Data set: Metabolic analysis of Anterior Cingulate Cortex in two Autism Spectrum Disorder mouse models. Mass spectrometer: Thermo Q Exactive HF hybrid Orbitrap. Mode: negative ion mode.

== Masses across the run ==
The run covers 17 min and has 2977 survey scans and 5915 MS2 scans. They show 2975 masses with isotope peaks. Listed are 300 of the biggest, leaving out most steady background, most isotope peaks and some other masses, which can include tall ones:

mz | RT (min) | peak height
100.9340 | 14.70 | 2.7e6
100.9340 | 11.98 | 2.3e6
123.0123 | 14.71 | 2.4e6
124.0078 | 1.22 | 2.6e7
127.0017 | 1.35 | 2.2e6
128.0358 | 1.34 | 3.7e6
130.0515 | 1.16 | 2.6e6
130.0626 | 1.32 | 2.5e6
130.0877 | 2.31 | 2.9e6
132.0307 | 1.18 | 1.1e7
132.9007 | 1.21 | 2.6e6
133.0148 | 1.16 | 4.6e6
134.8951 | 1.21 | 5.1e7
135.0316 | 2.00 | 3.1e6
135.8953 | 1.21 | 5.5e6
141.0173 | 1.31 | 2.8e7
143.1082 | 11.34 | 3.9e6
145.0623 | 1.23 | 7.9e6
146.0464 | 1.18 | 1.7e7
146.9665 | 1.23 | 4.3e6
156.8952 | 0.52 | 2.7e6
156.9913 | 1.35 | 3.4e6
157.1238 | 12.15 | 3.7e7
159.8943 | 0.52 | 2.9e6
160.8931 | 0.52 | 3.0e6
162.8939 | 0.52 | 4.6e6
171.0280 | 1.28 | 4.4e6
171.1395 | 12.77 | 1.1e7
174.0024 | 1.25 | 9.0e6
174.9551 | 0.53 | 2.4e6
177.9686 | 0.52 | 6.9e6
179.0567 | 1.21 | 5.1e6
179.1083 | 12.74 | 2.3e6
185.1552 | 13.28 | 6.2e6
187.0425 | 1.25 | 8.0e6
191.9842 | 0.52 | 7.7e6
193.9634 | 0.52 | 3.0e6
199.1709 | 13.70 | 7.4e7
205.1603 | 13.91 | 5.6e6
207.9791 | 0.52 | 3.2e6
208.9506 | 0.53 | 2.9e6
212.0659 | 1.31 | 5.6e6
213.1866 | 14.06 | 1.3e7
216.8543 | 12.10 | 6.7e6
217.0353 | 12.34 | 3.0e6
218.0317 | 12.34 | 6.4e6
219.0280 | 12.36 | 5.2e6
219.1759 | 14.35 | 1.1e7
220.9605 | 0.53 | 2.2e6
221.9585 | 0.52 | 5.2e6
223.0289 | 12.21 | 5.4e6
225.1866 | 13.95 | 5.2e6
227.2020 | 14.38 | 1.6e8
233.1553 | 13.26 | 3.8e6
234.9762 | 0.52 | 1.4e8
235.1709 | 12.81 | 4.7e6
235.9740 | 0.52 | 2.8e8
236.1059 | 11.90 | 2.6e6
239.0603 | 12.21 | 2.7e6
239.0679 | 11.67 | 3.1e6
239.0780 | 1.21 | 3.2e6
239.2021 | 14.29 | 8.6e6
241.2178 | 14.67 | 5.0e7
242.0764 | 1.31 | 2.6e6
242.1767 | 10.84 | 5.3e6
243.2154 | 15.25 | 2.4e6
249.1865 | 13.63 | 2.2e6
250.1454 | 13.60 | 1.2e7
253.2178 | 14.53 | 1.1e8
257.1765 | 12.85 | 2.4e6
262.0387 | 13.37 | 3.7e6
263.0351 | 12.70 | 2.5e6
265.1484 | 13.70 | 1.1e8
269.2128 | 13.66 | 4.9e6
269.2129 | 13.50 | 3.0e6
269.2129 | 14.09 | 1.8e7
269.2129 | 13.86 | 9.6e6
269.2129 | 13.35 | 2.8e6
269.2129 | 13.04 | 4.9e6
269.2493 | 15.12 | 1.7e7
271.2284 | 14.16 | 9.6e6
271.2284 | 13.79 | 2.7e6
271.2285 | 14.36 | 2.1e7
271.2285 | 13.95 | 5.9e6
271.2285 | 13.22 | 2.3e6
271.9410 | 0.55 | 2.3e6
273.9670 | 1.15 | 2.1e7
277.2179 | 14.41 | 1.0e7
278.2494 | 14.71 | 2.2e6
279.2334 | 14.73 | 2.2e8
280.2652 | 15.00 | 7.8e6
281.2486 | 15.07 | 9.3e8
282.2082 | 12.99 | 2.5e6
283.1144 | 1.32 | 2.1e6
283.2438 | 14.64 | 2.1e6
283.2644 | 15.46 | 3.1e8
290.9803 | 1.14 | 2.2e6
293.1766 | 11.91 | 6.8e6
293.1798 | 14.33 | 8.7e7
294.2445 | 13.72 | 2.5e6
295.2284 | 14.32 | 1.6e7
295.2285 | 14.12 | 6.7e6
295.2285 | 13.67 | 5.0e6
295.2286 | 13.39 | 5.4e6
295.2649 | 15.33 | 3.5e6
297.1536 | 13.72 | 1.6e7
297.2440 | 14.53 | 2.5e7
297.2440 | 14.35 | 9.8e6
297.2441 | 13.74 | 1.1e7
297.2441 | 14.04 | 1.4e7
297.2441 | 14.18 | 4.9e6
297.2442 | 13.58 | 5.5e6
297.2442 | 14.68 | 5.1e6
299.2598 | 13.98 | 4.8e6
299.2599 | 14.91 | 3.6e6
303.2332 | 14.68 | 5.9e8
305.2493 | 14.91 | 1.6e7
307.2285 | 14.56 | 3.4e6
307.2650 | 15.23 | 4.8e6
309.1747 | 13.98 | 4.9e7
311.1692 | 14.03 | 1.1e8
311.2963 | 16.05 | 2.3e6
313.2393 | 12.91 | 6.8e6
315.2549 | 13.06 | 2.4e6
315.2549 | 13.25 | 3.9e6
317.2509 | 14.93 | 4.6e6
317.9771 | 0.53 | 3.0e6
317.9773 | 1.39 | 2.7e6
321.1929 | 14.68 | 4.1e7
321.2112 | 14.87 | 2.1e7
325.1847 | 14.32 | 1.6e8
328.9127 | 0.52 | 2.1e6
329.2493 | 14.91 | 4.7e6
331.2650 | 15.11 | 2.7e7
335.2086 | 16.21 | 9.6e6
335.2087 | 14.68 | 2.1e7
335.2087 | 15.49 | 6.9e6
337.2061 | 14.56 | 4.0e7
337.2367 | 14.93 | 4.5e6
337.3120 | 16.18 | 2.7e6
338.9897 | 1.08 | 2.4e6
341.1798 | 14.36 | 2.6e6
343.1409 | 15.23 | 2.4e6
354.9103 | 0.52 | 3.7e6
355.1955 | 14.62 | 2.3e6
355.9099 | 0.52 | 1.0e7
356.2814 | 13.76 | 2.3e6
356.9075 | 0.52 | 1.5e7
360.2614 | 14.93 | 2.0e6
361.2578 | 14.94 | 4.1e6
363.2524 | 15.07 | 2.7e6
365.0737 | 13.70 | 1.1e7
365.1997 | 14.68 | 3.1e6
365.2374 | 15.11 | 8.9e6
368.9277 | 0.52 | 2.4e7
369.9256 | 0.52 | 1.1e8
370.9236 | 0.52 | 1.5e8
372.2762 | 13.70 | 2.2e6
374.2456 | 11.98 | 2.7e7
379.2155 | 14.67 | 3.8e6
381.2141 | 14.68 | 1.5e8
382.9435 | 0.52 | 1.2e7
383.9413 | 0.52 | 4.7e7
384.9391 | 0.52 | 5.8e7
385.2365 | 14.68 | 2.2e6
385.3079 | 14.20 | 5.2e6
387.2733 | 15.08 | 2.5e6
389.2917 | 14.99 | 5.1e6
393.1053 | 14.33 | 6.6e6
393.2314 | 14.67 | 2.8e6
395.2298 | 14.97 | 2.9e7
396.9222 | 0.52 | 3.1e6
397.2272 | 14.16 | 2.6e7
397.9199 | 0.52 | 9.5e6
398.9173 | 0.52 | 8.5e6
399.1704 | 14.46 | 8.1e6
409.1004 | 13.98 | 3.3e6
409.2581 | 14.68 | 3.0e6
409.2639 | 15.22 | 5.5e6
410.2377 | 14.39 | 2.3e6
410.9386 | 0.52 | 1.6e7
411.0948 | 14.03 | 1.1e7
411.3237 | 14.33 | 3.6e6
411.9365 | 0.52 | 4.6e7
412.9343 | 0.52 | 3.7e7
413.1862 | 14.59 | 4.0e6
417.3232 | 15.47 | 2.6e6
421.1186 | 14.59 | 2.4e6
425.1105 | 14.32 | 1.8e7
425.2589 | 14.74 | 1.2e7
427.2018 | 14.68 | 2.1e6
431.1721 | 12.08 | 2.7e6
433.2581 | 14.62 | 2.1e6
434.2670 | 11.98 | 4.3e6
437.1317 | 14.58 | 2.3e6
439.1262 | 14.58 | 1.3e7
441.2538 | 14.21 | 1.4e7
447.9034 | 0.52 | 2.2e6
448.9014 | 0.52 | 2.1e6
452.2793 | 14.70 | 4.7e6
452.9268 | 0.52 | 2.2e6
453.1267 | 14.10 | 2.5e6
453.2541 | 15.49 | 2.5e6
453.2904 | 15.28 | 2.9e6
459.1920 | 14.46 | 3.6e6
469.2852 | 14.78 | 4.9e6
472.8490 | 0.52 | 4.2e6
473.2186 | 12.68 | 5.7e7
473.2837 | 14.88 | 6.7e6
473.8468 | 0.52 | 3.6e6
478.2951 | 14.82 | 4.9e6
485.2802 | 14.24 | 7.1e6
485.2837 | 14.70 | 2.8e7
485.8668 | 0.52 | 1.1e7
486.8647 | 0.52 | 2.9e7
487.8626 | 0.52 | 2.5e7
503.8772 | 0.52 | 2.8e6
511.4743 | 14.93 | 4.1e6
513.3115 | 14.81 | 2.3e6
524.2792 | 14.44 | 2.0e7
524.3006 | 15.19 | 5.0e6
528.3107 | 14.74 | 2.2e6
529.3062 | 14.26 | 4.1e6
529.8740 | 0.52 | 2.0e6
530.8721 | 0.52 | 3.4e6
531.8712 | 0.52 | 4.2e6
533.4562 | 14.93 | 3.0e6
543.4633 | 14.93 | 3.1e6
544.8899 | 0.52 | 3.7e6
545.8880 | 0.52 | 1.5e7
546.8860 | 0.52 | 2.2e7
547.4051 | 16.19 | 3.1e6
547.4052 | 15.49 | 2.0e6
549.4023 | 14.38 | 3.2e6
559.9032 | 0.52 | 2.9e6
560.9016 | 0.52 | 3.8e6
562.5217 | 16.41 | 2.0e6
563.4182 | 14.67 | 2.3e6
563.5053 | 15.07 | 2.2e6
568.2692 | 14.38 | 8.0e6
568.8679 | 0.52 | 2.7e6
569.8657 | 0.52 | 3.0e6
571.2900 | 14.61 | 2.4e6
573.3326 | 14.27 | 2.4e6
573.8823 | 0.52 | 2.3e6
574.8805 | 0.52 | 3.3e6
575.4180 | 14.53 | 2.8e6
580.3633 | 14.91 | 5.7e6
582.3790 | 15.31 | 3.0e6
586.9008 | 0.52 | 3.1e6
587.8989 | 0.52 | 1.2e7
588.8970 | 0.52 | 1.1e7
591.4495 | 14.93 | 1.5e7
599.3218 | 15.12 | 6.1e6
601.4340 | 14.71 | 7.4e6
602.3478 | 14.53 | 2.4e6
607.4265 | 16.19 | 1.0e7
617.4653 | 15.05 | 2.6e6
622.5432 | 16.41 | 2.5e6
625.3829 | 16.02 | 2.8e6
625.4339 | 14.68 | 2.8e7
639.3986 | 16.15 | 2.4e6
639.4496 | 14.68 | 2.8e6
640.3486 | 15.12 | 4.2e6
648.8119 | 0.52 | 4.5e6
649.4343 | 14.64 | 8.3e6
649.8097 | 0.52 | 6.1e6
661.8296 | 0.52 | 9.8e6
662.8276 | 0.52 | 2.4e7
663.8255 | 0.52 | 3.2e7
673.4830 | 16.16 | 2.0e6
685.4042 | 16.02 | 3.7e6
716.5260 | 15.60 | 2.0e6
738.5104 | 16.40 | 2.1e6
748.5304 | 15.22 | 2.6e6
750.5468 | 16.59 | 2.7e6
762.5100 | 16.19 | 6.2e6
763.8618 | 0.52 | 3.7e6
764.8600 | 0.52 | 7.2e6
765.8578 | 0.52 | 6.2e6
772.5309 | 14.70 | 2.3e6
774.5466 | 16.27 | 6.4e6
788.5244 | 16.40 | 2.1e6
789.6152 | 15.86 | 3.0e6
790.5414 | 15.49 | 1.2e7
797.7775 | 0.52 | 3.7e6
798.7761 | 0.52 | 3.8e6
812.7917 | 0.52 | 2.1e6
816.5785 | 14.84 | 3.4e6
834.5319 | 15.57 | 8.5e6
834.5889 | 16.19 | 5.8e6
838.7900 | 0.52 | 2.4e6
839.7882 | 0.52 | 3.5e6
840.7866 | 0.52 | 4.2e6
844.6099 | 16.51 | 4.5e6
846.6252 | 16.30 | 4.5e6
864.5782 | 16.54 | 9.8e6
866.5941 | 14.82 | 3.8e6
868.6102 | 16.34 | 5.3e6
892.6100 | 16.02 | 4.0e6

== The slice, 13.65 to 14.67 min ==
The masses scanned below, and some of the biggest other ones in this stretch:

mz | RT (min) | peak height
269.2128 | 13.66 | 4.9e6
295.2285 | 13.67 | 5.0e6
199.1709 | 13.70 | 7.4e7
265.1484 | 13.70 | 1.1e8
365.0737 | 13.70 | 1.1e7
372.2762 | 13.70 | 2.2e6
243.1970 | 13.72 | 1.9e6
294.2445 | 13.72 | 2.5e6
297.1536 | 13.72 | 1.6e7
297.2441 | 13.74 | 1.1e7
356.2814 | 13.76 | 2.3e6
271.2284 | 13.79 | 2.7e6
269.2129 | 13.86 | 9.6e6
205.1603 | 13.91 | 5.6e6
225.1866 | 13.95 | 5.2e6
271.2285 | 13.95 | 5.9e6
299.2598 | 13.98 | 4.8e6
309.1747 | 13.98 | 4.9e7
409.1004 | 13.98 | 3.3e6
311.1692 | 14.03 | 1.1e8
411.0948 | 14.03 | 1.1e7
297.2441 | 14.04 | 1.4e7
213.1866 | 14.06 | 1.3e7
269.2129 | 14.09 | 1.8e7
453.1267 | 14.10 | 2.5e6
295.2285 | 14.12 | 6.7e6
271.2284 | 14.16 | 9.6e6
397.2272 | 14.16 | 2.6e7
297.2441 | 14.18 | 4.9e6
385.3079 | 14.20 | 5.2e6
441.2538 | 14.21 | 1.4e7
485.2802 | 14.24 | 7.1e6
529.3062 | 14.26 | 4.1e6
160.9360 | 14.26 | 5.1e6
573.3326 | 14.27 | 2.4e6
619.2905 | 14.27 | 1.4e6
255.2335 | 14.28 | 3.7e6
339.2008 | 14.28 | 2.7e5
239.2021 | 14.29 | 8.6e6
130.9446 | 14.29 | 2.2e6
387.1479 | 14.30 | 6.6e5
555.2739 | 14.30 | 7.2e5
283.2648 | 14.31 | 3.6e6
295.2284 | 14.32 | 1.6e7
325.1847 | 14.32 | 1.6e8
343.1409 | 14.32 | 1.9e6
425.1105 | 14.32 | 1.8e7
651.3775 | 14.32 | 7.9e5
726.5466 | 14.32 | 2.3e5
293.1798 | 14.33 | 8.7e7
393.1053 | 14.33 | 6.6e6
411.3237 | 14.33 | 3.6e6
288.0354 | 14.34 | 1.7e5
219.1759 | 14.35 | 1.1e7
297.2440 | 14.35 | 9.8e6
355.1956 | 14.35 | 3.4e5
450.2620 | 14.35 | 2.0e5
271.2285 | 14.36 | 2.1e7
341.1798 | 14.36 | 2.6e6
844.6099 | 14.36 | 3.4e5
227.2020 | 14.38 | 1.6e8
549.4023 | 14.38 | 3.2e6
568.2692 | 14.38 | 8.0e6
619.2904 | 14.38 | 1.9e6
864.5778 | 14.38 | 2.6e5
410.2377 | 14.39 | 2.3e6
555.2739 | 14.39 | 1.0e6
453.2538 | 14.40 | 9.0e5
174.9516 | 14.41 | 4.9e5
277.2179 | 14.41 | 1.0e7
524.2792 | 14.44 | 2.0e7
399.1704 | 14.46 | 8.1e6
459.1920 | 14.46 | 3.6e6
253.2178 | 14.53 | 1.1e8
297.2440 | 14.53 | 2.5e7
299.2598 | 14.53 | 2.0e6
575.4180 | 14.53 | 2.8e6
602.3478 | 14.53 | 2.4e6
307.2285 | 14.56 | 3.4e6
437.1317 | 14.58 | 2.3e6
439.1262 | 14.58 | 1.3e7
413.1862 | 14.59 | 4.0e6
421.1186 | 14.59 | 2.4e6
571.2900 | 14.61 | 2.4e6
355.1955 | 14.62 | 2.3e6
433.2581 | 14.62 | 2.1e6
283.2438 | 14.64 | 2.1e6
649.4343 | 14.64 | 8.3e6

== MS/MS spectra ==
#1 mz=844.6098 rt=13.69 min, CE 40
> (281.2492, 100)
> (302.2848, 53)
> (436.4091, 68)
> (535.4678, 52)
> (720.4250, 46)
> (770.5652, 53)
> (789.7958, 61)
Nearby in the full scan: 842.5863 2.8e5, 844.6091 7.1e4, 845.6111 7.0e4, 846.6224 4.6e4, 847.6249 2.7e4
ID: Likely the lipid PS 40:1 (C46H88NO10P, [M-H]-).
Peaks:
- 281.2492 C18H33O2-

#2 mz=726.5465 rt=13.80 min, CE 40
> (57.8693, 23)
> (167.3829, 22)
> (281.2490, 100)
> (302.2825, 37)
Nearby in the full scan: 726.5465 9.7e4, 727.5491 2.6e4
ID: A weak lead: PE O-36:3, C41H78NO7P, [M-H]-.
Peaks:
- 281.2490 C18H33O2-

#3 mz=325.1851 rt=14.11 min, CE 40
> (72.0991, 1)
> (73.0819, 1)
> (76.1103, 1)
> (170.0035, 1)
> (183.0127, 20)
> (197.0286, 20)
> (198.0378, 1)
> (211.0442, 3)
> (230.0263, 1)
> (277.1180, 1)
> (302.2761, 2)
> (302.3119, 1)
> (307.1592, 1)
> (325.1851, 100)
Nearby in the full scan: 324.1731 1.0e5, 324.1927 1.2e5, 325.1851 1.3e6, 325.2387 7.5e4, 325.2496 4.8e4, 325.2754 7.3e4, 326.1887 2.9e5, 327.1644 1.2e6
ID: C18H29O3S-; most likely C18H30O3S as [M-H]-. No structure assigned. Likely class: Benzene and substituted derivatives. A better scan would help confirm this.
Peaks:
- 183.0127 C8H7O3S- (C10H22 lost)
- 197.0286 C9H9O3S- (C9H20 lost)
- 211.0442 C10H11O3S- (C8H18 lost)
- 325.1851 C18H29O3S- (precursor)
Structure candidates for C18H30O3S [M-H]-, most likely first:
- 4-dodecan-3-ylbenzenesulfonic acid, CCCCCCCCCC(CC)c1ccc(S(=O)(=O)O)cc1 16%
- 4-dodecan-6-ylbenzenesulfonic acid, CCCCCCC(CCCCC)c1ccc(S(=O)(=O)O)cc1 11%
- 4-dodecan-2-ylbenzenesulfonic acid, CCCCCCCCCCC(C)c1ccc(S(=O)(=O)O)cc1 6%
- Dodecylbenzenesulfonic acid, CCCCCCCCCCCCc1ccc(S(=O)(=O)O)cc1 5%
- something else 62%

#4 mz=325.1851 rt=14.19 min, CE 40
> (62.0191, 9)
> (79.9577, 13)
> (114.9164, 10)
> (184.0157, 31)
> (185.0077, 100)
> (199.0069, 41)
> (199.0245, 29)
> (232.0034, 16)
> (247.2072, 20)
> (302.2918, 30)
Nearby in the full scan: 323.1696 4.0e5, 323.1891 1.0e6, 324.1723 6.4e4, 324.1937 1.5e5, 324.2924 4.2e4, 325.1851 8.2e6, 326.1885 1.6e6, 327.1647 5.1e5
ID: Ion formula C18H29O3S-; adduct and structure open. A better scan would help confirm this. Some main peaks are unassigned, so the spectrum may be mixed.

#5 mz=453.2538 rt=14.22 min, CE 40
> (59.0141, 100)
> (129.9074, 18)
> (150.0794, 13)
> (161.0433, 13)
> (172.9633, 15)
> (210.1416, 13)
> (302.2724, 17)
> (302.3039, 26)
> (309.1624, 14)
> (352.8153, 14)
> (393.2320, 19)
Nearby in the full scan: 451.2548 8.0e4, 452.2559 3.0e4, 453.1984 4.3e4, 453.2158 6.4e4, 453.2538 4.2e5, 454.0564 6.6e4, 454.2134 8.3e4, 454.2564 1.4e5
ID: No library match. No formula scored well. Precursor loses C2H4O2 to 393.2320.

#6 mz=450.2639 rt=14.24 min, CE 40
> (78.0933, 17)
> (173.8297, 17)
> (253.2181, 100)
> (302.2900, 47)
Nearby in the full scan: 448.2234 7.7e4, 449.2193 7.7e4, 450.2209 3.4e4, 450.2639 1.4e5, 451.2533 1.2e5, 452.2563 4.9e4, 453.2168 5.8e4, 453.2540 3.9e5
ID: Likely the lipid LPE 16:1 (C21H42NO7P, [M-H]-).
Peaks:
- 253.2181 C16H29O2- (C5H12NO5P lost)

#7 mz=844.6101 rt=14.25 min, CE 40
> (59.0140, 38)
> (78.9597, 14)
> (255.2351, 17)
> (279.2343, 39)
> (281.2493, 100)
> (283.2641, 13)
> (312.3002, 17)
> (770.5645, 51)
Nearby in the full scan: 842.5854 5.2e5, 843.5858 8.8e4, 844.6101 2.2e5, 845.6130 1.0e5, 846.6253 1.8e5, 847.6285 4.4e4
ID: Ion formula C46H87NO10P-; adduct and structure open. Likely class: Glycerophospholipids.
Peaks:
- 59.0140 C2H3O2-
- 78.9597 O3P-
- 279.2343 C18H31O2-
- 281.2493 C18H33O2-
- 283.2641 C18H35O2-

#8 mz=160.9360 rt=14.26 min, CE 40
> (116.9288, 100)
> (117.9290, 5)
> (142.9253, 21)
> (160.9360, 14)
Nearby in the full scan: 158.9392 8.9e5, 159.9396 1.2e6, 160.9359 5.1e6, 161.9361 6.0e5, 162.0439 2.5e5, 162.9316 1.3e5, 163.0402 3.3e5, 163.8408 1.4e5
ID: Likely inorganic or metal-containing ion.

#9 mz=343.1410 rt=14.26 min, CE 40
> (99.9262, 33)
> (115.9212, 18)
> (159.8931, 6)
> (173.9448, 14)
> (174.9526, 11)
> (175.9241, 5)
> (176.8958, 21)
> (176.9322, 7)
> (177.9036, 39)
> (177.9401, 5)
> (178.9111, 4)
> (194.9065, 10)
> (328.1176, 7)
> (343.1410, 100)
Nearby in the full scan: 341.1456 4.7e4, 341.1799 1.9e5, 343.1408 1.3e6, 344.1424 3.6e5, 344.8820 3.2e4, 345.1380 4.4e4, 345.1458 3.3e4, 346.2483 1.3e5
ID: Likely metal adduct ion.

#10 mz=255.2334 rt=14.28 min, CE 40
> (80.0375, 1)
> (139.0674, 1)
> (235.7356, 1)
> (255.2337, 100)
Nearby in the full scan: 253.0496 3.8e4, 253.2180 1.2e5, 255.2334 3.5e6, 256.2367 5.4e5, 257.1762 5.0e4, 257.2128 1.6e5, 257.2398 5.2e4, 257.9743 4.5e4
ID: Ion formula probably C16H31O2-. Possibly formed in the source.

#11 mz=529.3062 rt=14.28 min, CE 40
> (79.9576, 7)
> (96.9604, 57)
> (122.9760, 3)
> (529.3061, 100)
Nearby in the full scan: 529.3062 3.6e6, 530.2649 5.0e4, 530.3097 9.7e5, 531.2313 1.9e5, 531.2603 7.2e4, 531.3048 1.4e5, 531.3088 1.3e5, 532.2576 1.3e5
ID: C24H49O10S-; most likely C24H50O10S as [M-H]-. No structure assigned.
Peaks:
- 96.9604 HO4S-
- 122.9760 C2H3O4S-
- 529.3061 C24H49O10S- (precursor)
Structure candidates for C24H50O10S [M-H]-, most likely first:
- CCCCCCCCCCCCOCCOCCOCCOCCOCCOCCOS(=O)(=O)O 48%
- something else 52%

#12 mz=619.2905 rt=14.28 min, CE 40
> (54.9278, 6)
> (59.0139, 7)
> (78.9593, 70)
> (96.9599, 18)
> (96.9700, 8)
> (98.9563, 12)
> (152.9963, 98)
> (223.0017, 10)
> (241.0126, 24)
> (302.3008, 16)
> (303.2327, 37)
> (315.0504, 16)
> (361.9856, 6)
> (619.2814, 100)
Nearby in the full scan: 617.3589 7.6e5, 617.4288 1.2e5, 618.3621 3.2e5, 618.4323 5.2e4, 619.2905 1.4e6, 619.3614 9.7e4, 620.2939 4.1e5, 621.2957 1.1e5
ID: LPI 20:4, C29H49O12P, [M-H]-; lysophosphatidylinositol by its class-specific fragments. Double-bond position and branching are not determined.
Peaks:
- 59.0139 C2H3O2-
- 78.9593 O3P-
- 96.9700 H2O4P-
- 152.9963 C3H6O5P-
- 223.0017 C6H8O7P-
- 241.0126 C6H10O8P-
- 315.0504 C9H16O10P-

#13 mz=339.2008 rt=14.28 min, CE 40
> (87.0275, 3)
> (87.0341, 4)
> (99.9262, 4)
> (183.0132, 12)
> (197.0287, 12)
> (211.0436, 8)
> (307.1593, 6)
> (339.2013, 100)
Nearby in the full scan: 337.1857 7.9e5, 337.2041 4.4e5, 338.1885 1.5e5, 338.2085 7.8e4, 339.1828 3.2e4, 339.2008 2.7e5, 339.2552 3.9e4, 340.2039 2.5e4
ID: C19H31O3S-; most likely C19H32O3S as [M-H]-. No structure assigned. Likely class: Benzene and substituted derivatives.
Peaks:
- 87.0275 C4H7S-
- 183.0132 C8H7O3S- (C11H24 lost)
- 197.0287 C9H9O3S- (C10H22 lost)
- 211.0436 C10H11O3S- (C9H20 lost)
- 339.2013 C19H31O3S- (precursor)

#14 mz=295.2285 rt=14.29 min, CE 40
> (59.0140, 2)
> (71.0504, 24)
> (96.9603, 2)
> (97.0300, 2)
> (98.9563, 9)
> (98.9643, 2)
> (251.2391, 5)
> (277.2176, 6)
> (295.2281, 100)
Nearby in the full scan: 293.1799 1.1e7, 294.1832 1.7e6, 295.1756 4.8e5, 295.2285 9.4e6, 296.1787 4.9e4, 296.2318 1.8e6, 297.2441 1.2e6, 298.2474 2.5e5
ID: C18H31O3-; most likely C18H32O3 as [M-H]-. No structure assigned. Likely class: Fatty Acyls.
Peaks:
- 59.0140 C2H3O2-
- 71.0504 C4H7O-
- 97.0300 C5H5O2- (C13H26O lost)
- 251.2391 C17H31O- (CO2 lost)
- 277.2176 C18H29O2- (H2O lost)
- 295.2281 C18H31O3- (precursor)

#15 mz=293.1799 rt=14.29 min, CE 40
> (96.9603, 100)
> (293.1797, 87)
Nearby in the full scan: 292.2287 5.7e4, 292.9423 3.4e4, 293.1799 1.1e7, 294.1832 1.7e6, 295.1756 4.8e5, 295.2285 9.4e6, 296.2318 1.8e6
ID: C14H29O4S-; most likely C14H30O4S as [M-H]-. No structure assigned. Likely class: Organic sulfuric acids and derivatives.
Peaks:
- 96.9603 HO4S- (C14H28 lost)
- 293.1797 C14H29O4S- (precursor)

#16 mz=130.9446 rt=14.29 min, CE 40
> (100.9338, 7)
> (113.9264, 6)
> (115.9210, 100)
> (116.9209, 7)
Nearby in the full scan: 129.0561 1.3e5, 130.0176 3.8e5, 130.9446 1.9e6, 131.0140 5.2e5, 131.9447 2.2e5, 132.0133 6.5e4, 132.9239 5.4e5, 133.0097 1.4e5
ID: Likely inorganic or metal-containing ion.

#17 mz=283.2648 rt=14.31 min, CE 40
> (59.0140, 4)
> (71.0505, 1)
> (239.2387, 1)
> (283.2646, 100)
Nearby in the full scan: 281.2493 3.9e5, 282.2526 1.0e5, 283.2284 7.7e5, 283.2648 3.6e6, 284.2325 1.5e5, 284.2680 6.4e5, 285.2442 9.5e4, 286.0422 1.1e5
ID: Ion formula C18H35O2-; adduct and structure open. Possibly formed in the source.
Peaks:
- 59.0140 C2H3O2-
- 71.0505 C4H7O-
- 239.2387 C16H31O- (C2H4O lost)
- 283.2646 C18H35O2- (precursor)

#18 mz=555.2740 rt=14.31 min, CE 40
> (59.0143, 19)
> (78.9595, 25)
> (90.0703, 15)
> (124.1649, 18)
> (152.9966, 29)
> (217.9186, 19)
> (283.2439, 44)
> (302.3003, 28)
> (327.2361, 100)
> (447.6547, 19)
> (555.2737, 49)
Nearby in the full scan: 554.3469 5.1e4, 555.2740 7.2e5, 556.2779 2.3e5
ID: Ion formula C28H44O9P-; adduct and structure open. A better scan would help confirm this.

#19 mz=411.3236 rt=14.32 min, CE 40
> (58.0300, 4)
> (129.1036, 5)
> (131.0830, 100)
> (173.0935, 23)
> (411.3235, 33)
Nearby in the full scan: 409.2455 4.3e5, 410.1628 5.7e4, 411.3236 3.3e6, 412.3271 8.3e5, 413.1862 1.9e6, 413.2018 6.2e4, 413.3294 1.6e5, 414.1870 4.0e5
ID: C23H43N2O4-; most likely C23H44N2O4 as [M-H]-. No structure assigned. Likely class: Carboxylic acids and derivatives.
Peaks:
- 58.0300 C2H4NO-
- 129.1036 C6H13N2O-
- 131.0830 C5H11N2O2-
- 173.0935 C7H13N2O3-
- 411.3235 C23H43N2O4- (precursor)

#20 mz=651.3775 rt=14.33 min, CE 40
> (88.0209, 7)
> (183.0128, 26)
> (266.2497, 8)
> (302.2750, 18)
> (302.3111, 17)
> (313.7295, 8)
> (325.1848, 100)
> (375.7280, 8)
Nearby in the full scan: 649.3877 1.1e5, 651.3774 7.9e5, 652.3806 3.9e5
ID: This mass peaks at the same time as that of scan 3, and the two masses fit one molecule, C18H30O3S, as [M-H]- there and [2M-H]- here. That would make the ion C36H59O6S2-.
Peaks:
- 183.0128 C8H7O3S-
- 325.1848 C18H29O3S-

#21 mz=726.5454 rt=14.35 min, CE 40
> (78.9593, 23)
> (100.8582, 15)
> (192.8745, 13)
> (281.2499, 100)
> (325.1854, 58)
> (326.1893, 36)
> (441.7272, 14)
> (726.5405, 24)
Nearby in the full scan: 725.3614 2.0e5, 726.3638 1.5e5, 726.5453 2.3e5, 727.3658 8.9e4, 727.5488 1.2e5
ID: A weak lead: PE O-36:3, C41H78NO7P, [M-H]-.
Peaks:
- 78.9593 O3P-
- 281.2499 C18H33O2-
- 326.1893 C17H29NO3P-
- 726.5405 C41H77NO7P- (precursor)

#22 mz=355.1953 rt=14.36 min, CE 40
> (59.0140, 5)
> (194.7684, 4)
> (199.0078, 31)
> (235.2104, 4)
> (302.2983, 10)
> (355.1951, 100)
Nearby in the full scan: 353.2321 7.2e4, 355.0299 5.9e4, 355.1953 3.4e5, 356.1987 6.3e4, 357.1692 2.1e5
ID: C19H31O4S-; most likely C19H32O4S as [M-H]-. No structure assigned. A better scan would help confirm this.
Peaks:
- 59.0140 C2H3O2-
- 199.0078 C8H7O4S- (C11H24 lost)
- 355.1951 C19H31O4S- (precursor)

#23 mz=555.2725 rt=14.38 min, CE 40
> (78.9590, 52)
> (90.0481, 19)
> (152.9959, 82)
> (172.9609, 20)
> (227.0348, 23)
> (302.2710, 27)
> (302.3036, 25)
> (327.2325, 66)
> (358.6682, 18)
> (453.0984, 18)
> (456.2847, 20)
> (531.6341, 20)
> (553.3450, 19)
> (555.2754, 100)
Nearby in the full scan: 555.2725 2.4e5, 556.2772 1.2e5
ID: Ion formula C28H44O9P-; adduct and structure open. A better scan would help confirm this.

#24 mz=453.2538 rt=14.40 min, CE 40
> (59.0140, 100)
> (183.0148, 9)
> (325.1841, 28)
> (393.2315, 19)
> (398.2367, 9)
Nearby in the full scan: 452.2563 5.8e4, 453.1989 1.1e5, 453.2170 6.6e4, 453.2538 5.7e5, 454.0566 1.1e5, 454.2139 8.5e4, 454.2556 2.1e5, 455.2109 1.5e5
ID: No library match. No formula scored well. Precursor loses C2H4O2 to 393.2315.

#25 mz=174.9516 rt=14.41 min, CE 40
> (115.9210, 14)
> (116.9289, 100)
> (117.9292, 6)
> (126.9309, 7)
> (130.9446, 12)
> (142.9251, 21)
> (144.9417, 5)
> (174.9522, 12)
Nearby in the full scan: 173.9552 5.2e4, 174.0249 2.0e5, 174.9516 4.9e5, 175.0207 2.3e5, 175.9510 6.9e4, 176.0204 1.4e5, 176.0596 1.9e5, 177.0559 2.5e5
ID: Likely inorganic or metal-containing ion.

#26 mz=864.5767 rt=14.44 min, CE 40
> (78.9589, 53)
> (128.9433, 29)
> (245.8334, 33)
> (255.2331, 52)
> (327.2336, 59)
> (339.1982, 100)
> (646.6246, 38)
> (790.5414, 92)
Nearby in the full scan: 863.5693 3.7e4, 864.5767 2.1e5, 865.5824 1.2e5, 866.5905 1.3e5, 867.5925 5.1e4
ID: PC 16:0_22:6, C46H80NO8P, [M+CH3COO]-; phosphatidylcholine by its class-specific fragments.
Peaks:
- 78.9589 O3P-
- 255.2331 C16H31O2-
- 327.2336 C22H31O2-
- 339.1982 C22H27O3-
- 790.5414 C45H77NO8P- (C3H6O2 lost)

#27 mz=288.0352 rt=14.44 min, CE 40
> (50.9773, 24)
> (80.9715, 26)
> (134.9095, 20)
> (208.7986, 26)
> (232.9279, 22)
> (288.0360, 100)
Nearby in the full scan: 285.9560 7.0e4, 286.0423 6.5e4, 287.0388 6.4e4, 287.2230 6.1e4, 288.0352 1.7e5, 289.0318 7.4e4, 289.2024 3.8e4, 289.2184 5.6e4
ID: Likely inorganic or metal-containing ion.

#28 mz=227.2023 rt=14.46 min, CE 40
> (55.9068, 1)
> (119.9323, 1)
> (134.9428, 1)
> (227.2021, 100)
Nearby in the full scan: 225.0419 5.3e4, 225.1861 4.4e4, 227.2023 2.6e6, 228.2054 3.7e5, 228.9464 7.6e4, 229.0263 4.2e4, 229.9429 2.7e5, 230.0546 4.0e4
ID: Ion formula probably C14H27O2-.

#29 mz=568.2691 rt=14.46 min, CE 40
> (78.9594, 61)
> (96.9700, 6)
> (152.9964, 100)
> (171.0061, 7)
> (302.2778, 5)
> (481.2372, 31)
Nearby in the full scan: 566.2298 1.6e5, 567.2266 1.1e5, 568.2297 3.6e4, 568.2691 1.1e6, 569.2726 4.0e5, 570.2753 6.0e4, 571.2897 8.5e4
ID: Likely the lipid LPS 22:6 (C28H44NO9P, [M-H]-).
Peaks:
- 78.9594 O3P-
- 96.9700 H2O4P-
- 152.9964 C3H6O5P-
- 171.0061 C3H8O6P-
- 481.2372 C25H38O7P- (C3H5NO2 lost)

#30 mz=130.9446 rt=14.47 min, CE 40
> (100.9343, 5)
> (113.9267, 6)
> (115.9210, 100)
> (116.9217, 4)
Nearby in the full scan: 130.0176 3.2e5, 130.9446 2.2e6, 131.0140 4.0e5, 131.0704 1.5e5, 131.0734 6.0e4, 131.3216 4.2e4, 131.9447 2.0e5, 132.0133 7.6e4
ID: Likely inorganic or metal-containing ion.

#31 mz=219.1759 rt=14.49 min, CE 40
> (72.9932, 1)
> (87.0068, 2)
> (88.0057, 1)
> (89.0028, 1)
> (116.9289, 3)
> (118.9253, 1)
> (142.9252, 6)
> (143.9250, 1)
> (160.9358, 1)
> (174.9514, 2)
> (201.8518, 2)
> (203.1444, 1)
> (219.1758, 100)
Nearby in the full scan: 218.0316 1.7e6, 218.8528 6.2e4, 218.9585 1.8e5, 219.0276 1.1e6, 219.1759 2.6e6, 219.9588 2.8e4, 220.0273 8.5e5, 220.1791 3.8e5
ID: Ion formula C15H23O-; adduct and structure open.

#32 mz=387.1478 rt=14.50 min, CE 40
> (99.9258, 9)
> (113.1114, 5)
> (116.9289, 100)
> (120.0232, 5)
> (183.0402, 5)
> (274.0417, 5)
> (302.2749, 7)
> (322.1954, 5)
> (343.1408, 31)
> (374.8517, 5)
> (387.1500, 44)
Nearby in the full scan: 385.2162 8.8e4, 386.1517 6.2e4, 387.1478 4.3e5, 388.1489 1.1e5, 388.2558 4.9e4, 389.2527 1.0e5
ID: Reads as iron adduct ion (FeC17H31O6-).

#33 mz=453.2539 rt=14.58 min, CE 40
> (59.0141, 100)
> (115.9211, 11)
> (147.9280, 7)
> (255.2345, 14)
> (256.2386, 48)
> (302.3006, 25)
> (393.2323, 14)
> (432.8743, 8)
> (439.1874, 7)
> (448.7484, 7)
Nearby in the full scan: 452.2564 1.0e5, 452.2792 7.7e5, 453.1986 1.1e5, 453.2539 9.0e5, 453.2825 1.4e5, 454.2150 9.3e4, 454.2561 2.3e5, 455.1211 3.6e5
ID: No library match. No formula scored well. Precursor loses C2H4O2 to 393.2323.

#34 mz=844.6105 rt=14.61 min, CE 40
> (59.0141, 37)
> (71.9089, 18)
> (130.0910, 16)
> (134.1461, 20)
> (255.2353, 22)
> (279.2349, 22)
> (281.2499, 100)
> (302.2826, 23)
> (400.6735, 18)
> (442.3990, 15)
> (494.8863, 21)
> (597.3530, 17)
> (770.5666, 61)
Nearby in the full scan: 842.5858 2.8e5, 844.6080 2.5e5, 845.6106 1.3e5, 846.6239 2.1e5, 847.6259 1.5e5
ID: Ion formula probably C46H87NO10P-. A better scan would help confirm this.

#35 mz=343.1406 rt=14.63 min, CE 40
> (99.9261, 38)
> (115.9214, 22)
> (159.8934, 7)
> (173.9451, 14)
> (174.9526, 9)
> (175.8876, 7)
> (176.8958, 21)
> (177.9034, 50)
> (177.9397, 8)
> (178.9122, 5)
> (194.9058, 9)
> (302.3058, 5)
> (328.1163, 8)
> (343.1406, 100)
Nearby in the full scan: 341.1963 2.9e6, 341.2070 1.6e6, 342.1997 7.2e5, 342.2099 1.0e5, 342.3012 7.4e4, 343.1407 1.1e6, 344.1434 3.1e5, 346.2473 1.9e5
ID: Likely metal adduct ion.

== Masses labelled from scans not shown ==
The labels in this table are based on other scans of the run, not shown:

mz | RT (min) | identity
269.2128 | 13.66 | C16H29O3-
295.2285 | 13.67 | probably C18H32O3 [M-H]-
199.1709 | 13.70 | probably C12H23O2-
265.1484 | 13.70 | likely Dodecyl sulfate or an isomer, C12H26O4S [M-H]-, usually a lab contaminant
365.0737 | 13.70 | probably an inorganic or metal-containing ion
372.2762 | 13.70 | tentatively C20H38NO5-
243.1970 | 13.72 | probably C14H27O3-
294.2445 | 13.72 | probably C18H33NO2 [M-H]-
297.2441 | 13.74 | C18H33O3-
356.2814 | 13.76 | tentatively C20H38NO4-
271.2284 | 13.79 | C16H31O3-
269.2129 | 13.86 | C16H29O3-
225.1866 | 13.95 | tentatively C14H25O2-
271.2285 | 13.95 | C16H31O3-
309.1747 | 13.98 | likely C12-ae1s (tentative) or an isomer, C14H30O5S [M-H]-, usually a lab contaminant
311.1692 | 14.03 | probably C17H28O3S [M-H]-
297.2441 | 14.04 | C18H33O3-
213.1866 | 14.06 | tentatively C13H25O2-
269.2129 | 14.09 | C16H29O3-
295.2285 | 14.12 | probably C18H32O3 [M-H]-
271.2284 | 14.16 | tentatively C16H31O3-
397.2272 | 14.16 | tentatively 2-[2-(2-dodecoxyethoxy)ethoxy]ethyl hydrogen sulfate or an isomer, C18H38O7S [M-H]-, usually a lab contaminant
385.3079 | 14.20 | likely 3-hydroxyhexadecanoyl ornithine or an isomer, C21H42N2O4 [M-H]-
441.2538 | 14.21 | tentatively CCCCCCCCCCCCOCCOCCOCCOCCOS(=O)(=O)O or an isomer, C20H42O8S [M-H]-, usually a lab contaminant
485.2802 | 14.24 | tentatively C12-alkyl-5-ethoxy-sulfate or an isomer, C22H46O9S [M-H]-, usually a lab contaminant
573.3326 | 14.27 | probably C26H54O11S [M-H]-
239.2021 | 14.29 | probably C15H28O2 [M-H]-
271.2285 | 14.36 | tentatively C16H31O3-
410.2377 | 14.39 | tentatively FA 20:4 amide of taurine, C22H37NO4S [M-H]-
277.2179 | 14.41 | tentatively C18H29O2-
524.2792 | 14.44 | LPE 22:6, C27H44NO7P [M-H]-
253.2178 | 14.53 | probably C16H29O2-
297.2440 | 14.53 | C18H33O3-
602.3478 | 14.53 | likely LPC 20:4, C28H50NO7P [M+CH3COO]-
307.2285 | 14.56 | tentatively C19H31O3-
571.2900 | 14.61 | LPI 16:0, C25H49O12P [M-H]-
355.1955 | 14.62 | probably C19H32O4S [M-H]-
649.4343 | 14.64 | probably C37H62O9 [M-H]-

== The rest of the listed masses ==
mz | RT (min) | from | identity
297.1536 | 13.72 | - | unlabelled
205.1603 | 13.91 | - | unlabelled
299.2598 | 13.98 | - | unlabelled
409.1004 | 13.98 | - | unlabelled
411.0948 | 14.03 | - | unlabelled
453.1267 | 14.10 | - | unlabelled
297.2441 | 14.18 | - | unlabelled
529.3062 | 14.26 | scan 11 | probably C24H50O10S [M-H]-
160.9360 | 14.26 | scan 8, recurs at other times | probably an inorganic or metal-containing ion (perhaps background, or a peak's tail)
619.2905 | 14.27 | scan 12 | LPI 20:4, C29H49O12P [M-H]-
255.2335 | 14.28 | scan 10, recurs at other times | tentatively C16H31O2- (perhaps background, or a peak's tail)
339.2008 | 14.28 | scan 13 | probably C19H32O3S [M-H]-
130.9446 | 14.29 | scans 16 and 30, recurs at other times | probably an inorganic or metal-containing ion (perhaps background, or a peak's tail)
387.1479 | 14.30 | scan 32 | probably an iron adduct ion
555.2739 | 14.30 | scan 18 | probably C28H44O9P-
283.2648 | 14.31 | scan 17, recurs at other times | C18H35O2- (perhaps background, or a peak's tail)
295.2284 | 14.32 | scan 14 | probably C18H32O3 [M-H]-
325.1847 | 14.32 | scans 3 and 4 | probably C18H30O3S [M-H]-
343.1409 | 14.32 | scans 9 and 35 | probably a metal adduct ion
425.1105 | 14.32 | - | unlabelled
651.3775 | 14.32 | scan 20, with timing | probably [2M-H]- of the molecule that gives 325.1847 (C18H30O3S)
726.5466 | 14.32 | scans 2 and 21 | tentatively PE O-36:3, C41H78NO7P [M-H]-
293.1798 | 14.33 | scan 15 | probably C14H30O4S [M-H]-
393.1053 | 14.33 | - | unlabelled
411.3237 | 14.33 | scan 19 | probably C23H44N2O4 [M-H]-
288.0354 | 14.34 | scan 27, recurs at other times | probably an inorganic or metal-containing ion (perhaps background, or a peak's tail)
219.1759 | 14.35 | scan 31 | probably C15H23O-
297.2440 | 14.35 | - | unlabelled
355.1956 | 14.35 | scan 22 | probably C19H32O4S [M-H]-
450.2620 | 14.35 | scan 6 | likely LPE 16:1, C21H42NO7P [M-H]-
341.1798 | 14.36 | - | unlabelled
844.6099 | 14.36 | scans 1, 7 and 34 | likely PS 40:1, C46H88NO10P [M-H]-
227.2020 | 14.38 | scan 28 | tentatively C14H27O2-
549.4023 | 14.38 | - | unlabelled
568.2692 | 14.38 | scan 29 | likely LPS 22:6, C28H44NO9P [M-H]-
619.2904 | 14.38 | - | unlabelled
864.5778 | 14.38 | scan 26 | PC 16:0_22:6, C46H80NO8P [M+CH3COO]-
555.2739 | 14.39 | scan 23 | probably C28H44O9P-
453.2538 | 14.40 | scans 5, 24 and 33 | unlabelled
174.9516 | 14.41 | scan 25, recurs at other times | probably an inorganic or metal-containing ion (perhaps background, or a peak's tail)
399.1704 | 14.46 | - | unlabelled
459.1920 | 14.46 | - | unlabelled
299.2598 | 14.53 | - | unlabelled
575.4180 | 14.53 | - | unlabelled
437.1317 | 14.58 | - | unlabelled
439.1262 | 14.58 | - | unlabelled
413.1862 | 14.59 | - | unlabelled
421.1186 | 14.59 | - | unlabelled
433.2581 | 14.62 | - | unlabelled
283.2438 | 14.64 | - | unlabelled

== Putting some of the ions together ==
- At 14.32 min, 2 masses probably come from one molecule, C18H30O3S: 325.1847 [M-H]- and 651.3775 [2M-H]-.